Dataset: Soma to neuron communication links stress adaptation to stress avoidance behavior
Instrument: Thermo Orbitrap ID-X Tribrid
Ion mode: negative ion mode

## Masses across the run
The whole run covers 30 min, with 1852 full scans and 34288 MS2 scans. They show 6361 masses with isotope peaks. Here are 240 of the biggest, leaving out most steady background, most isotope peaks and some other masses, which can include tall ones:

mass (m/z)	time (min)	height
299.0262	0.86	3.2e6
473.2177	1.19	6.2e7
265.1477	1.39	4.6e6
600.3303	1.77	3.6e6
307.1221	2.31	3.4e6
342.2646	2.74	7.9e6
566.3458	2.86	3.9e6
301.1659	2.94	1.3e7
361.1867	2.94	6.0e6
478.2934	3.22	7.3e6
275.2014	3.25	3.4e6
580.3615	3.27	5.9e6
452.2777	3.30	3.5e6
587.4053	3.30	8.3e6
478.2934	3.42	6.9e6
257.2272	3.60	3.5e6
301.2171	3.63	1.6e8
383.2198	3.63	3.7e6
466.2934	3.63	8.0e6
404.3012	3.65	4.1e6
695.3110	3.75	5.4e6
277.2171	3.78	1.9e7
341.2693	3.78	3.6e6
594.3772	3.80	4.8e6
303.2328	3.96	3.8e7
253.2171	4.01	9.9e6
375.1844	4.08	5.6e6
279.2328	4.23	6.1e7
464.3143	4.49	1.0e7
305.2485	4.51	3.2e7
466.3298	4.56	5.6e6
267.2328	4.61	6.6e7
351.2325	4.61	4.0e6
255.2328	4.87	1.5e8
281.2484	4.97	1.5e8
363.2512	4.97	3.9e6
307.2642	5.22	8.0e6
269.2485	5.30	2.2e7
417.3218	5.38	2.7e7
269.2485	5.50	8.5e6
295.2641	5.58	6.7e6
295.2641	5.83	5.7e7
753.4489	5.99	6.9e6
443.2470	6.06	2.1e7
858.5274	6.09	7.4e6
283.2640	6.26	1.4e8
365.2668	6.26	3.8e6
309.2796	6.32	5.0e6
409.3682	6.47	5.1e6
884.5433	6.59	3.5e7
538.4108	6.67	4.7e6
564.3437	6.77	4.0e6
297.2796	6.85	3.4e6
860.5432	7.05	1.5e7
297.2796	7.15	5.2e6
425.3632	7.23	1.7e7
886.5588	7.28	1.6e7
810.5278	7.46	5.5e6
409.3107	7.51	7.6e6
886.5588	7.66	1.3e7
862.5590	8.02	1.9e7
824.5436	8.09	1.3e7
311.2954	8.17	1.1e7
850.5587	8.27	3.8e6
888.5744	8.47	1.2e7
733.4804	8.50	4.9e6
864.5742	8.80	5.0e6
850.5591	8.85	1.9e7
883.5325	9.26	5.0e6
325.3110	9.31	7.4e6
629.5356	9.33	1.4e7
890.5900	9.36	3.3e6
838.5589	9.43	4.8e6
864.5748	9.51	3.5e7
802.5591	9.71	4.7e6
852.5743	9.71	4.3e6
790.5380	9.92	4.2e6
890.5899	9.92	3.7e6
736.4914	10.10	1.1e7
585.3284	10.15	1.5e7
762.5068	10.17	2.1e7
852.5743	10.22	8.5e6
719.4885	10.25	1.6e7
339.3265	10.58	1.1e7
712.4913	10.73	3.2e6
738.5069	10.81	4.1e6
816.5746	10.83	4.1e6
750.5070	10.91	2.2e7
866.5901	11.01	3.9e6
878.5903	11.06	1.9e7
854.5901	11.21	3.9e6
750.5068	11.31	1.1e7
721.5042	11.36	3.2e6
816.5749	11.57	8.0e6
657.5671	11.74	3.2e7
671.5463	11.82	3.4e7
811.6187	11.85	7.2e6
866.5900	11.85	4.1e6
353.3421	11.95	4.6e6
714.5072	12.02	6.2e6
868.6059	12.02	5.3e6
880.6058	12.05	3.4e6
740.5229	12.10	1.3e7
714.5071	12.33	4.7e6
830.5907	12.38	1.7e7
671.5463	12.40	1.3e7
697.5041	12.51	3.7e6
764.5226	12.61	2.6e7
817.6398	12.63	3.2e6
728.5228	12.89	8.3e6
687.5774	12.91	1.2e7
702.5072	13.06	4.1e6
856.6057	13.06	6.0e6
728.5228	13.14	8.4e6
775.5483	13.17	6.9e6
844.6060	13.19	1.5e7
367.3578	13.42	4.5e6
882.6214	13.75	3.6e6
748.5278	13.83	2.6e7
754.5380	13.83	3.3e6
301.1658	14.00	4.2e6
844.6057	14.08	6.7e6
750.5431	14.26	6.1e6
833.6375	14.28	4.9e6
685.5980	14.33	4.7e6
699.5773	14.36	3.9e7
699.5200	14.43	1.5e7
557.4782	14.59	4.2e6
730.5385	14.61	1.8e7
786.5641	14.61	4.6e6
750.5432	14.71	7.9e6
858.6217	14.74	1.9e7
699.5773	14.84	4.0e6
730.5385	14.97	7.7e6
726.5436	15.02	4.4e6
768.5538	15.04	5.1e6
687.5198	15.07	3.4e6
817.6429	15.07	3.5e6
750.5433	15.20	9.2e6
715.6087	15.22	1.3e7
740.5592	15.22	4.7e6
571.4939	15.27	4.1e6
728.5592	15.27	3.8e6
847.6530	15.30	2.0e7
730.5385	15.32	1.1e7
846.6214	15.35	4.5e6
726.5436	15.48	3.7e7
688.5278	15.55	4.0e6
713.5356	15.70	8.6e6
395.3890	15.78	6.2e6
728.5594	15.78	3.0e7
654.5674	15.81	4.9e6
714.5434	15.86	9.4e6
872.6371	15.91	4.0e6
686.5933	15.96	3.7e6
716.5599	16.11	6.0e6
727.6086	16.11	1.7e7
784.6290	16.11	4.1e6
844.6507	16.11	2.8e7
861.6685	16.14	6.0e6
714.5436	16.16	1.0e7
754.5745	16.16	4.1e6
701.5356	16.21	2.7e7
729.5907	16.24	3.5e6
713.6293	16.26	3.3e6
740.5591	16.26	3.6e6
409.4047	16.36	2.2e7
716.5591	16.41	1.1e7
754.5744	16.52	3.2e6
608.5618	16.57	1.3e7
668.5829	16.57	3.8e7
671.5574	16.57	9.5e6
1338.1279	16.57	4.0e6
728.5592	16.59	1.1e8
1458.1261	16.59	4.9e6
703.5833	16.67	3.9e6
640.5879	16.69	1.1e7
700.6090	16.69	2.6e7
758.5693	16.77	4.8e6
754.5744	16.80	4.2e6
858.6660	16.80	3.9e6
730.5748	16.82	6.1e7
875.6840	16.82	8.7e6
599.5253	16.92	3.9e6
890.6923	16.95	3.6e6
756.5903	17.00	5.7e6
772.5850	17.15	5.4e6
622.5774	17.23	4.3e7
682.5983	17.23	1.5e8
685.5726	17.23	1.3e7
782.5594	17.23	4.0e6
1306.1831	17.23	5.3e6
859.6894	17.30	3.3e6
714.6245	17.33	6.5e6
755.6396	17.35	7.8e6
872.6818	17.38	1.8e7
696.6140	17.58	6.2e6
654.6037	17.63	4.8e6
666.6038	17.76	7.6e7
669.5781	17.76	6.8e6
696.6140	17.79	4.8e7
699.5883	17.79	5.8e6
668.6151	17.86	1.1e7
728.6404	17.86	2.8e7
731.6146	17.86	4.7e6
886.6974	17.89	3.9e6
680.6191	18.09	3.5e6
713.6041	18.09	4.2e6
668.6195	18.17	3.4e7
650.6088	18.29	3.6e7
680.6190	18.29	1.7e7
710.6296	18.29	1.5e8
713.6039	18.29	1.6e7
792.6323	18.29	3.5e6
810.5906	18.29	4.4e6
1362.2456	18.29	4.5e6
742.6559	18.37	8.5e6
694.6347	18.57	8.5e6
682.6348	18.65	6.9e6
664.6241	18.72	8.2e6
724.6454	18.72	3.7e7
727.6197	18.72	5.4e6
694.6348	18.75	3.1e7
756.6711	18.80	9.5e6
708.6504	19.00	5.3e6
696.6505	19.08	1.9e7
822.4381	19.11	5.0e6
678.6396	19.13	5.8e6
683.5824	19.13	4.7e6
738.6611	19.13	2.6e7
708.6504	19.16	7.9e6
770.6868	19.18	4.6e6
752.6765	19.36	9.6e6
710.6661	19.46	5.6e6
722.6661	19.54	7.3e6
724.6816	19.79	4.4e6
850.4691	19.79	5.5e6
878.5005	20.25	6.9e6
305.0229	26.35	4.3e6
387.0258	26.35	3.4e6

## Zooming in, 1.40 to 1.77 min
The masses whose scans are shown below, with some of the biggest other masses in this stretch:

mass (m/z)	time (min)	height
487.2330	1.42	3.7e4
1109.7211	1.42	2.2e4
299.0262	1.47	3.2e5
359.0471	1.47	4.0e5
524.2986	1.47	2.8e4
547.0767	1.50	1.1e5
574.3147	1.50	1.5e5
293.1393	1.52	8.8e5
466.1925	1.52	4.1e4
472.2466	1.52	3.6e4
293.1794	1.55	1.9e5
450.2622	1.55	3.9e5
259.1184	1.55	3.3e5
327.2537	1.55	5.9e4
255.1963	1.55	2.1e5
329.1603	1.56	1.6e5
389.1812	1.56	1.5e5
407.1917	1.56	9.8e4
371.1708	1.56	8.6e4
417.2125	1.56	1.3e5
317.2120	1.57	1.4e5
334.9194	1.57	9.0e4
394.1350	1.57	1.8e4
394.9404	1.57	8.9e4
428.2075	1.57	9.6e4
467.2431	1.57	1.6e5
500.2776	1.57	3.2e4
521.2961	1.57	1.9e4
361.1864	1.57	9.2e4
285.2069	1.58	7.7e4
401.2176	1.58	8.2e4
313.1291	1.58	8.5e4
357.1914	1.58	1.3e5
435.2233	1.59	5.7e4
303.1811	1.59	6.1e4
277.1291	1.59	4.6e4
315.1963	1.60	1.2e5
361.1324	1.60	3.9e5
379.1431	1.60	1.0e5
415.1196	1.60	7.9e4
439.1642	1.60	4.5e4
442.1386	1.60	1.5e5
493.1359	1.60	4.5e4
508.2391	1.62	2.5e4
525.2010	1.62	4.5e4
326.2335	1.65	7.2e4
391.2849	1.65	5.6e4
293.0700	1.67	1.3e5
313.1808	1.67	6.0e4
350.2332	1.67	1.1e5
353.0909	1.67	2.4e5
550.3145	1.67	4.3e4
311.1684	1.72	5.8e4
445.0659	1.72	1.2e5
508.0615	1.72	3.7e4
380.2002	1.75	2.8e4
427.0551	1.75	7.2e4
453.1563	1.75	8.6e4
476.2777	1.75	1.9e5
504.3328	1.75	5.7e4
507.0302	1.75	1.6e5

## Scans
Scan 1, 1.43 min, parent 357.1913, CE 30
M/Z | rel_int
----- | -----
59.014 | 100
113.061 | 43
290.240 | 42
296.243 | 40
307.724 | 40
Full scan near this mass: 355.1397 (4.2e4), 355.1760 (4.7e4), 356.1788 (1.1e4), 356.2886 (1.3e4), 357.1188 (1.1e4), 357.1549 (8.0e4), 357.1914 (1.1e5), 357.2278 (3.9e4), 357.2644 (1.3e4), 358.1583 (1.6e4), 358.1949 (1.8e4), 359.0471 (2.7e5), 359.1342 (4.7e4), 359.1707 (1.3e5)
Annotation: The ion is C18H29O7-.
Peak assignments:
113.061: C6H9O2-
59.014: C2H3O2-

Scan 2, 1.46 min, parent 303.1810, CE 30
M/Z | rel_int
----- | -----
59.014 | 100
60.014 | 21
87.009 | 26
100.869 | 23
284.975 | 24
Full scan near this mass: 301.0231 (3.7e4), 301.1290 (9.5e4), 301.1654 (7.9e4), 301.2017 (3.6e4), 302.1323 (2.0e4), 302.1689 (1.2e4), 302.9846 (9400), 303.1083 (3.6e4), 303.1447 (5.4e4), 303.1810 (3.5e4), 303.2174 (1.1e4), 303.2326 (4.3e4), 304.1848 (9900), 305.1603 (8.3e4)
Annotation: The ion is C15H27O6-.
Peak assignments:
87.009: C3H3O3-
59.014: C2H3O2-

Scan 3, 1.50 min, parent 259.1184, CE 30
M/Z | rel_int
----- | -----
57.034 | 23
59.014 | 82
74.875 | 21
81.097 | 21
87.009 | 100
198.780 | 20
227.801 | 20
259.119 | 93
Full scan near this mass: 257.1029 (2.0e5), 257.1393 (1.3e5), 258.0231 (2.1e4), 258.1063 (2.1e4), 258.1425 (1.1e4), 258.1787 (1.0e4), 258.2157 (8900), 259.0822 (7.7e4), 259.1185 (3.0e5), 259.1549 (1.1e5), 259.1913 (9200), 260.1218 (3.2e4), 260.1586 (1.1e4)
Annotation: The ion is C12H19O6-.
Peak assignments:
259.119: precursor
87.009: C3H3O3- (C9H16O3 lost)
59.014: C2H3O2-
57.034: C3H5O-

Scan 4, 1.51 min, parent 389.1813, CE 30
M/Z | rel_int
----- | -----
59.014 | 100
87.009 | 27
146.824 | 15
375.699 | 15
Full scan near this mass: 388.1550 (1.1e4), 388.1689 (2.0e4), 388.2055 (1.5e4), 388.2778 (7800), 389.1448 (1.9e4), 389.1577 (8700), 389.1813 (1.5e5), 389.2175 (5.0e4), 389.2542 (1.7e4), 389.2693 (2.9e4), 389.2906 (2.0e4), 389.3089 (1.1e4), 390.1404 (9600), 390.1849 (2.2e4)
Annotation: The ion is C18H29O9-.
Peak assignments:
87.009: C3H3O3-
59.014: C2H3O2-

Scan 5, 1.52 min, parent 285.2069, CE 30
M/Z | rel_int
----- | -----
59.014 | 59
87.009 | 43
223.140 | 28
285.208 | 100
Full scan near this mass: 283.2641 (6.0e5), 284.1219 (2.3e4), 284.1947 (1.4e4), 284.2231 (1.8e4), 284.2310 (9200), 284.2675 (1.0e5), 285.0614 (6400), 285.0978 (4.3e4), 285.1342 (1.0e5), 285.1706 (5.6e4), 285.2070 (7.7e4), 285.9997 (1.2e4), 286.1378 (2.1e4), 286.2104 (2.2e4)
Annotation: The ion is C16H29O4-.
Peak assignments:
285.208: precursor
87.009: C3H3O3- (C13H26O lost)
59.014: C2H3O2-

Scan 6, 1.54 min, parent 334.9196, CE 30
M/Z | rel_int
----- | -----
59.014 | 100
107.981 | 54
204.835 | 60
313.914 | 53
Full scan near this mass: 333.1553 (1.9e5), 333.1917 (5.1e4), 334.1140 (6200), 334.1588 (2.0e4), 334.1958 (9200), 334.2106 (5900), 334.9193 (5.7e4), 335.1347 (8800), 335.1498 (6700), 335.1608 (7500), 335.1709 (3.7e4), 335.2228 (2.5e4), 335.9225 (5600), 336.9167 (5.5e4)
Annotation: Reads as inorganic or metal-containing ion. The spectrum may be mixed.

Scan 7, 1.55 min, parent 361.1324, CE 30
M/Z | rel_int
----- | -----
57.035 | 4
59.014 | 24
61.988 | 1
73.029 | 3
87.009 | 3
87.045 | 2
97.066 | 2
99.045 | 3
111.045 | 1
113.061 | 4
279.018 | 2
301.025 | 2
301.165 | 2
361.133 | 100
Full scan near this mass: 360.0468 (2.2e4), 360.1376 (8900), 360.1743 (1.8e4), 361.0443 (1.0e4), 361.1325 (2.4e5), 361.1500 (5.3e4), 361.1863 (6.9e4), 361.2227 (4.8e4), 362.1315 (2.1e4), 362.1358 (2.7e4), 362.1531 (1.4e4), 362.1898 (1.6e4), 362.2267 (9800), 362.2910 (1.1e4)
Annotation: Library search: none. Tentative formulas, best first: C16H25O7S-, score 0.85. The first would be C16H26O7S as [M-H]-. If C16H25O7S-: fragments: 301.165 C15H25O6-, 113.061 C6H9O2-, 111.045 C6H7O2-, 99.045 C5H7O2-, 97.066 C6H9O-, 87.045 C4H7O2-, 87.009 C3H3O3-, 73.029 C3H5O2-, 59.014 C2H3O2-, 57.035 C3H5O-.

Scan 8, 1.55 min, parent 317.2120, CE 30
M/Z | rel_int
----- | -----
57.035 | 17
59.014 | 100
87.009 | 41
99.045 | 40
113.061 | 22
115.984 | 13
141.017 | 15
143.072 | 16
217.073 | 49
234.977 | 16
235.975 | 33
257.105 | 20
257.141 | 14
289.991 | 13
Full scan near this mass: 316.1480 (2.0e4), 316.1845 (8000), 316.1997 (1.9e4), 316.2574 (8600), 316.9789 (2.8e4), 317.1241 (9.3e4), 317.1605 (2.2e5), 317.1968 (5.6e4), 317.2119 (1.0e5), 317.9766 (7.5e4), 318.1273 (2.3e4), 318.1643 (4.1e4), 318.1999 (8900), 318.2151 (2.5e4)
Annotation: Ion formula probably C20H29O3-. The spectrum may be mixed.
Peak assignments:
143.072: C7H11O3- (C13H18 lost)
113.061: C6H9O2-
99.045: C5H7O2-
87.009: C3H3O3-
59.014: C2H3O2-
57.035: C3H5O-

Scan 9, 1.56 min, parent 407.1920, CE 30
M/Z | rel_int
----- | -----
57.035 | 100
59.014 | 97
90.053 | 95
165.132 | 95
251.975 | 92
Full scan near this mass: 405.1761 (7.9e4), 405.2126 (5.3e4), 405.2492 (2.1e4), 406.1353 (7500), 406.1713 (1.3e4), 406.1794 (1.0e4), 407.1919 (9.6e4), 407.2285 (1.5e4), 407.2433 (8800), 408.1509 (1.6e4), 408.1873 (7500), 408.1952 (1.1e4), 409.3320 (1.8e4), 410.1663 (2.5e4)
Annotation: Ion formula probably C18H31O10-.

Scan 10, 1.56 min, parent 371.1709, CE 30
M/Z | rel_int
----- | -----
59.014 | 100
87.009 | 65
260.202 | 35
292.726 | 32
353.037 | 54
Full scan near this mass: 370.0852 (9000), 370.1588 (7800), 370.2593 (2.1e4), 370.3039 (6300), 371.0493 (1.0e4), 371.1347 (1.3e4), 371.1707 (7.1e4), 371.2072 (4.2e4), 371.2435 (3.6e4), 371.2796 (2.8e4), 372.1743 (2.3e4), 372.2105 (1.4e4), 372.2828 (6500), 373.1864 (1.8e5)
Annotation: Ion formula probably C18H27O8-. The spectrum may be mixed.
Peak assignments:
87.009: C3H3O3-
59.014: C2H3O2-

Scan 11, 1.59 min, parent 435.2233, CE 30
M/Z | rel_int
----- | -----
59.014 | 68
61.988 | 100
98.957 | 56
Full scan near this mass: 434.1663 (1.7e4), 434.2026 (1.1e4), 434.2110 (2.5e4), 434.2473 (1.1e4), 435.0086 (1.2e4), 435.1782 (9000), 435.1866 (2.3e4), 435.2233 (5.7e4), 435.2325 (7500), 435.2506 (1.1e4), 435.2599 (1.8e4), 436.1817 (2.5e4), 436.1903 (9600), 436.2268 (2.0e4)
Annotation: Ion formula probably C20H35O10-. A better scan would help confirm this. Some main peaks are unassigned, so the spectrum may be mixed. The spectrum may be mixed.

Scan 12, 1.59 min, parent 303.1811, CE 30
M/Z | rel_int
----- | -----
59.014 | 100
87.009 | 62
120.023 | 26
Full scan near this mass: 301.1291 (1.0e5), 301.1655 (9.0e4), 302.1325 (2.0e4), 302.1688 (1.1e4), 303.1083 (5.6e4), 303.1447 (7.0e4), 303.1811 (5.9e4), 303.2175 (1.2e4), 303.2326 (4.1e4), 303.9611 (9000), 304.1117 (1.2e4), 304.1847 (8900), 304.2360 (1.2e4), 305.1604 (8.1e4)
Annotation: The ion is C15H27O6-.
Peak assignments:
87.009: C3H3O3-
59.014: C2H3O2-

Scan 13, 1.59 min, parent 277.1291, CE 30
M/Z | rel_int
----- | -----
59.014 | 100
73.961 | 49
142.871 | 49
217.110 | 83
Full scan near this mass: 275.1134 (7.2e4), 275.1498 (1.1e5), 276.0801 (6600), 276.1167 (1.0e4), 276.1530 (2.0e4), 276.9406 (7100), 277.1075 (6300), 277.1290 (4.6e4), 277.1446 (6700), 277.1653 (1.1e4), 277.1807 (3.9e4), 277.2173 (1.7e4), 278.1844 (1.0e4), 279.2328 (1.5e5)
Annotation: The ion is C12H21O7-. A better scan would help confirm this. The spectrum may be mixed.

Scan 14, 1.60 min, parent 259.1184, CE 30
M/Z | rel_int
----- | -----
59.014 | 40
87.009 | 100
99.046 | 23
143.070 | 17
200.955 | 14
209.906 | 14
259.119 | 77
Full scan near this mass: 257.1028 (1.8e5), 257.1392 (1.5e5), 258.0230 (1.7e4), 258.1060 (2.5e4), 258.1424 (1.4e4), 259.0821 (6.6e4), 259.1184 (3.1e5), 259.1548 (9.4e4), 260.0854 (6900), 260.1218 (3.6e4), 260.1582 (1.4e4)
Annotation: The ion is C12H19O6-.
Peak assignments:
259.119: precursor
143.070: C7H11O3- (C5H8O3 lost)
99.046: C5H7O2- (C7H12O4 lost)
87.009: C3H3O3- (C9H16O3 lost)
59.014: C2H3O2-

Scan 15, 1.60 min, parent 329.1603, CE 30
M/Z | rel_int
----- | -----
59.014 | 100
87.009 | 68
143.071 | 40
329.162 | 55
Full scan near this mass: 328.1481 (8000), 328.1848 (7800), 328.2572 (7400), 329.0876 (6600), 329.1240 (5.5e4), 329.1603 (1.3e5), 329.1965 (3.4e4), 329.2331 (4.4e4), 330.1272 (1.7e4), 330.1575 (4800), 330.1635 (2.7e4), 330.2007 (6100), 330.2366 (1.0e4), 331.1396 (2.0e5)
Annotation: The ion is C16H25O7-. A better scan would help confirm this. The spectrum may be mixed.
Peak assignments:
329.162: precursor
143.071: C7H11O3- (C9H14O4 lost)
87.009: C3H3O3-
59.014: C2H3O2-

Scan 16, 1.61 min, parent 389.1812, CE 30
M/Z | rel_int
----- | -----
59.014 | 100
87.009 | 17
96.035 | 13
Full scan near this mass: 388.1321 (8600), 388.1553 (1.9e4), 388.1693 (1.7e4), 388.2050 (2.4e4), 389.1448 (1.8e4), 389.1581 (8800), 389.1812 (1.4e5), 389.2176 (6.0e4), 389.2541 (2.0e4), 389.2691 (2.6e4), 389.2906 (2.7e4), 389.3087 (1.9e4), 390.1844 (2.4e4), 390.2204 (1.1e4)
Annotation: The ion is C18H29O9-.
Peak assignments:
87.009: C3H3O3-
59.014: C2H3O2-

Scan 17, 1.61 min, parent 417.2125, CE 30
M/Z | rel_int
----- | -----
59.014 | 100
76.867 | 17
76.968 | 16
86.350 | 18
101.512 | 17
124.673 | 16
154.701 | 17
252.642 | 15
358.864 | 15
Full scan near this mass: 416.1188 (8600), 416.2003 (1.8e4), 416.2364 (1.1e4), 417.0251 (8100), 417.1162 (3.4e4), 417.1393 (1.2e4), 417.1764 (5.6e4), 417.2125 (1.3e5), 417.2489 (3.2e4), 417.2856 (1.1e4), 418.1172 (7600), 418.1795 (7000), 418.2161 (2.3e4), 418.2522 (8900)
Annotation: The ion is C20H33O9-. A better scan would help confirm this. Some main peaks are unassigned, so the spectrum may be mixed. The spectrum may be mixed.

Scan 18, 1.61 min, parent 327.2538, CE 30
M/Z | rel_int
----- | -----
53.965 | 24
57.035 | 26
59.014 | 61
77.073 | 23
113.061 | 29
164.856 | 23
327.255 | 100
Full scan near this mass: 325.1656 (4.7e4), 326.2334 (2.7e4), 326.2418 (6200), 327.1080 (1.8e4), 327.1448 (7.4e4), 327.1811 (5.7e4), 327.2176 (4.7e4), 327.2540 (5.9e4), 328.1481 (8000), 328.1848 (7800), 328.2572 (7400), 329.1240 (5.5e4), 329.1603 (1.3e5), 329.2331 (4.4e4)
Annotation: Ion formula probably C19H35O4-. The spectrum may be mixed.
Peak assignments:
327.255: precursor
113.061: C6H9O2-
59.014: C2H3O2-
57.035: C3H5O-

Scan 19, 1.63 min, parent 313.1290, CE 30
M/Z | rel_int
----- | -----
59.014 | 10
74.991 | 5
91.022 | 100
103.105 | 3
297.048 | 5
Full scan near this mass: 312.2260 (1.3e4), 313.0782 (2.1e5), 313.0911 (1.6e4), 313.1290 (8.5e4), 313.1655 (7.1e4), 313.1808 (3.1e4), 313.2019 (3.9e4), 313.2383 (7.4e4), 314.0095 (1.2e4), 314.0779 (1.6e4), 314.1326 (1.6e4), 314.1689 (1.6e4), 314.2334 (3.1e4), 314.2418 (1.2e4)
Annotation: Ion formula probably C15H21O7-. A better scan would help confirm this. Some main peaks are unassigned, so the spectrum may be mixed. The spectrum may be mixed.

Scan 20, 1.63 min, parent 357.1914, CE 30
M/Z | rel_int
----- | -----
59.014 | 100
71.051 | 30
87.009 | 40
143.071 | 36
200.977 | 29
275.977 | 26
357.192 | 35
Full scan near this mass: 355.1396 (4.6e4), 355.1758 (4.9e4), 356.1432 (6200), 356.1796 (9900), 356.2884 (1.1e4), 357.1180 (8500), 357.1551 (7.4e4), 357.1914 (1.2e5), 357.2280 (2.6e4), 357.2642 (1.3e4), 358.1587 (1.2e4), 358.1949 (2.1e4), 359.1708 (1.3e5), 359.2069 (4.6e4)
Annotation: The ion is C18H29O7-.
Peak assignments:
357.192: precursor
143.071: C7H11O3-
87.009: C3H3O3-
71.051: C4H7O-
59.014: C2H3O2-

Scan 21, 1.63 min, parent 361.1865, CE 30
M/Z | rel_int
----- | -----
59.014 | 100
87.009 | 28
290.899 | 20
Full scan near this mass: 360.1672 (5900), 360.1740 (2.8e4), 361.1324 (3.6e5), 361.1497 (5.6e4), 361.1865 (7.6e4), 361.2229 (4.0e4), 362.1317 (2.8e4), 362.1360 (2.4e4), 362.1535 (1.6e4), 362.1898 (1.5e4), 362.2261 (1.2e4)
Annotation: The ion is C17H29O8-.
Peak assignments:
87.009: C3H3O3-
59.014: C2H3O2-

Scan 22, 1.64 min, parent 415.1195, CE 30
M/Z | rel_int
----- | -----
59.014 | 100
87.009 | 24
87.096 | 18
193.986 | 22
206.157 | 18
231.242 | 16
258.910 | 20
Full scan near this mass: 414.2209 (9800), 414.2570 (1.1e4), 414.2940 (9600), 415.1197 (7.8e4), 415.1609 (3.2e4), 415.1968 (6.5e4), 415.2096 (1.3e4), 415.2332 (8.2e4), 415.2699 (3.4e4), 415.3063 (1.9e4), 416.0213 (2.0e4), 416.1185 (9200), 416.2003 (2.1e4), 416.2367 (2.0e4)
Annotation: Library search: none. Formula: undetermined. The spectrum may be mixed.

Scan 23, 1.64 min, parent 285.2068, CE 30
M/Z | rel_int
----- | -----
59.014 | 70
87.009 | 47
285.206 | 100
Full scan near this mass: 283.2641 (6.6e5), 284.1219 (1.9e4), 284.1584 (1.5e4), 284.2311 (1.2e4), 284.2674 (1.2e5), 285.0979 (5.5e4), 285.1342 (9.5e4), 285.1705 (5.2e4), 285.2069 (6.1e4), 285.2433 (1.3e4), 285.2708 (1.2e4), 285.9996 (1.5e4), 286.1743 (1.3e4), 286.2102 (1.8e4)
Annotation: The ion is C16H29O4-.
Peak assignments:
285.206: precursor
87.009: C3H3O3- (C13H26O lost)
59.014: C2H3O2-

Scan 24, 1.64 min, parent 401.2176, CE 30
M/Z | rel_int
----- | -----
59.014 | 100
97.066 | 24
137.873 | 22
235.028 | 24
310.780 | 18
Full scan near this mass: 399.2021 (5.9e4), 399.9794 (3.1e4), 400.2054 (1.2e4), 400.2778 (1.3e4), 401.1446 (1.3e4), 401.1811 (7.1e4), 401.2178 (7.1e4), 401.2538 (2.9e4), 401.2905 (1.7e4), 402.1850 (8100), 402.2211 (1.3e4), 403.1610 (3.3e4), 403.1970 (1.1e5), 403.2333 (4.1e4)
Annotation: The ion is C20H33O8-.
Peak assignments:
97.066: C6H9O-
59.014: C2H3O2-

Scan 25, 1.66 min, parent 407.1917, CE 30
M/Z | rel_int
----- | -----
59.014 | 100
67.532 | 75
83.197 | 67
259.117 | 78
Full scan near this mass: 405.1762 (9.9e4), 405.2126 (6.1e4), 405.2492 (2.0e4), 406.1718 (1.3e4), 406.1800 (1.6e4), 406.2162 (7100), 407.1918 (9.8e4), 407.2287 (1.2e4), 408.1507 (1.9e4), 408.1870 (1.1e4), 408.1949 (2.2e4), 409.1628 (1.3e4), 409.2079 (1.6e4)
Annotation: Ion formula probably C18H31O10-. A better scan would help confirm this.

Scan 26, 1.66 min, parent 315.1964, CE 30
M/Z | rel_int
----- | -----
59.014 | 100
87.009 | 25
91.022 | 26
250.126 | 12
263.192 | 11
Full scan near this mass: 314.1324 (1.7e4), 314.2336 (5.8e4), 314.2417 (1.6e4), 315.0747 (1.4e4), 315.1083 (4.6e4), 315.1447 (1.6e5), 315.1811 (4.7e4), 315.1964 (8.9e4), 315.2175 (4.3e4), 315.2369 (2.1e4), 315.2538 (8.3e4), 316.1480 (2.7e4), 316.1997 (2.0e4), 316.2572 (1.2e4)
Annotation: Ion C20H27O3-, likely [M-H]- of C20H28O3; structure open. A better scan would help confirm this. The spectrum may be mixed.
Peak assignments:
87.009: C3H3O3-
59.014: C2H3O2-

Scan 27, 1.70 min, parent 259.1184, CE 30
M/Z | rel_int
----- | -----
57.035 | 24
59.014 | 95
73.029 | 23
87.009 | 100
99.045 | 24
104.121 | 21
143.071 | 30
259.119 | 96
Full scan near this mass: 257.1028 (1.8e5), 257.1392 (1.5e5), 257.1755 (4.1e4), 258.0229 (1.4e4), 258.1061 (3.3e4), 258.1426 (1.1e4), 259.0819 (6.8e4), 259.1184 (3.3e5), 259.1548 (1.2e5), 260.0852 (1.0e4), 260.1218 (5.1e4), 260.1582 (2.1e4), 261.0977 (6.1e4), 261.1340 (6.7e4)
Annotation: The ion is C12H19O6-.
Peak assignments:
259.119: precursor
143.071: C7H11O3- (C5H8O3 lost)
99.045: C5H7O2- (C7H12O4 lost)
87.009: C3H3O3- (C9H16O3 lost)
73.029: C3H5O2- (C9H14O4 lost)
59.014: C2H3O2-
57.035: C3H5O-

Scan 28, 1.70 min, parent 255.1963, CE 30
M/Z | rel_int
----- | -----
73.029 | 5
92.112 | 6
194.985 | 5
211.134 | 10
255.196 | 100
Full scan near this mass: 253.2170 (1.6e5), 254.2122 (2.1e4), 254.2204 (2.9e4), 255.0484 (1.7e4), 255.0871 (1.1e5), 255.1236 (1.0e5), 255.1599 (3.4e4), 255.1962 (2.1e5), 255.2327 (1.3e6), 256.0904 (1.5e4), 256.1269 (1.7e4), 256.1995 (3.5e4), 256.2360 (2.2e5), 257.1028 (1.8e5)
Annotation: The ion is C15H27O3-.
Peak assignments:
255.196: precursor
211.134: C12H19O3- (C3H8 lost)
73.029: C3H5O2- (C12H22O lost)

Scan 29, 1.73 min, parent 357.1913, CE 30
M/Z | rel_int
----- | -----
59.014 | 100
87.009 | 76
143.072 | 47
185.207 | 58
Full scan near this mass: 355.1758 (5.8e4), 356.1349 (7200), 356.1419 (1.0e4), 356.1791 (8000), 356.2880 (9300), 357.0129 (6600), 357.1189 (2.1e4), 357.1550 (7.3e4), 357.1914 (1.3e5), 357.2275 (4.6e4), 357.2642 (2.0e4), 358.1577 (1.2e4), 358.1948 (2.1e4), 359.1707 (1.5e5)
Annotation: The ion is C18H29O7-.
Peak assignments:
143.072: C7H11O3-
87.009: C3H3O3-
59.014: C2H3O2-

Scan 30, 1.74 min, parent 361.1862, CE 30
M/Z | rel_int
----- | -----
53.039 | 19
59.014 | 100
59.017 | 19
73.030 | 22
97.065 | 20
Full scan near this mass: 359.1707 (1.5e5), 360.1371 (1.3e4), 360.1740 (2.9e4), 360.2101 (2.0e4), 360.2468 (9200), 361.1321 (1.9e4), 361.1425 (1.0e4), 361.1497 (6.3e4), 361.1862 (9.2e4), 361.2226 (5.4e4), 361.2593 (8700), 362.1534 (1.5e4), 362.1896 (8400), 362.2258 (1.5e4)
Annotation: The ion is C17H29O8-.
Peak assignments:
97.065: C6H9O-
73.030: C3H5O2-
59.014: C2H3O2-
53.039: C4H5-

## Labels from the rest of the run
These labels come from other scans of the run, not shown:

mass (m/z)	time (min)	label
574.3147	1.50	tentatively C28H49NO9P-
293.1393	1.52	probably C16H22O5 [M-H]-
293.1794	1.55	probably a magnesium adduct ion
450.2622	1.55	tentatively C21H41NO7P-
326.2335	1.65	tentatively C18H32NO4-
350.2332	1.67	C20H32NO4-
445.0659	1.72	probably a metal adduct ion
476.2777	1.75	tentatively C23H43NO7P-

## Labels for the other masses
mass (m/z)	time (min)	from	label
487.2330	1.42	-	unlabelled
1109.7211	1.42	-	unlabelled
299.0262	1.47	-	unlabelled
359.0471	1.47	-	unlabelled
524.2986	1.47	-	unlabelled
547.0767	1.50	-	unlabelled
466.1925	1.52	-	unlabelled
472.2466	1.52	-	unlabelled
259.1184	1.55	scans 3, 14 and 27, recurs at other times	C12H19O6- (perhaps background, or a peak's tail)
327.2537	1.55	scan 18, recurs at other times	tentatively C19H35O4- (the spectrum may be mixed) (perhaps background, or a peak's tail)
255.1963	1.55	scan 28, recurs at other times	C15H27O3- (perhaps background, or a peak's tail)
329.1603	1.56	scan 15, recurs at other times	probably C16H25O7- (the spectrum may be mixed) (perhaps background, or a peak's tail)
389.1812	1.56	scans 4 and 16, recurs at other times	C18H29O9- (perhaps background, or a peak's tail)
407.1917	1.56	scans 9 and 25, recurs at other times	tentatively C18H31O10- (perhaps background, or a peak's tail)
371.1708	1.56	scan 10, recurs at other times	tentatively C18H27O8- (the spectrum may be mixed) (perhaps background, or a peak's tail)
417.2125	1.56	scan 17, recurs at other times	probably C20H33O9- (the spectrum may be mixed) (perhaps background, or a peak's tail)
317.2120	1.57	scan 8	tentatively C20H29O3- (the spectrum may be mixed)
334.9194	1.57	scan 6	probably an inorganic or metal-containing ion
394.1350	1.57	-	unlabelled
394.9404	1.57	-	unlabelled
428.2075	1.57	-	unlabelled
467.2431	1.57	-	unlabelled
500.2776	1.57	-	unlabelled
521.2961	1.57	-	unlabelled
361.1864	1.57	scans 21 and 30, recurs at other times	C17H29O8- (perhaps background, or a peak's tail)
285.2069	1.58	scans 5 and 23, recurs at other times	C16H29O4- (perhaps background, or a peak's tail)
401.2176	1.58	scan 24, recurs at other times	C20H33O8- (perhaps background, or a peak's tail)
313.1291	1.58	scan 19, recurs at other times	tentatively C15H21O7- (the spectrum may be mixed) (perhaps background, or a peak's tail)
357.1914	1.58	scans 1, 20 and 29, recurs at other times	C18H29O7- (perhaps background, or a peak's tail)
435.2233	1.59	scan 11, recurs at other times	tentatively C20H35O10- (the spectrum may be mixed) (perhaps background, or a peak's tail)
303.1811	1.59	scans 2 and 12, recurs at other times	C15H27O6- (perhaps background, or a peak's tail)
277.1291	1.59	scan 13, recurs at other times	probably C12H21O7- (the spectrum may be mixed) (perhaps background, or a peak's tail)
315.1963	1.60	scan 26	probably C20H28O3 [M-H]- (the spectrum may be mixed)
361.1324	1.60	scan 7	unlabelled
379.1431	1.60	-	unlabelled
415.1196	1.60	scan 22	unlabelled
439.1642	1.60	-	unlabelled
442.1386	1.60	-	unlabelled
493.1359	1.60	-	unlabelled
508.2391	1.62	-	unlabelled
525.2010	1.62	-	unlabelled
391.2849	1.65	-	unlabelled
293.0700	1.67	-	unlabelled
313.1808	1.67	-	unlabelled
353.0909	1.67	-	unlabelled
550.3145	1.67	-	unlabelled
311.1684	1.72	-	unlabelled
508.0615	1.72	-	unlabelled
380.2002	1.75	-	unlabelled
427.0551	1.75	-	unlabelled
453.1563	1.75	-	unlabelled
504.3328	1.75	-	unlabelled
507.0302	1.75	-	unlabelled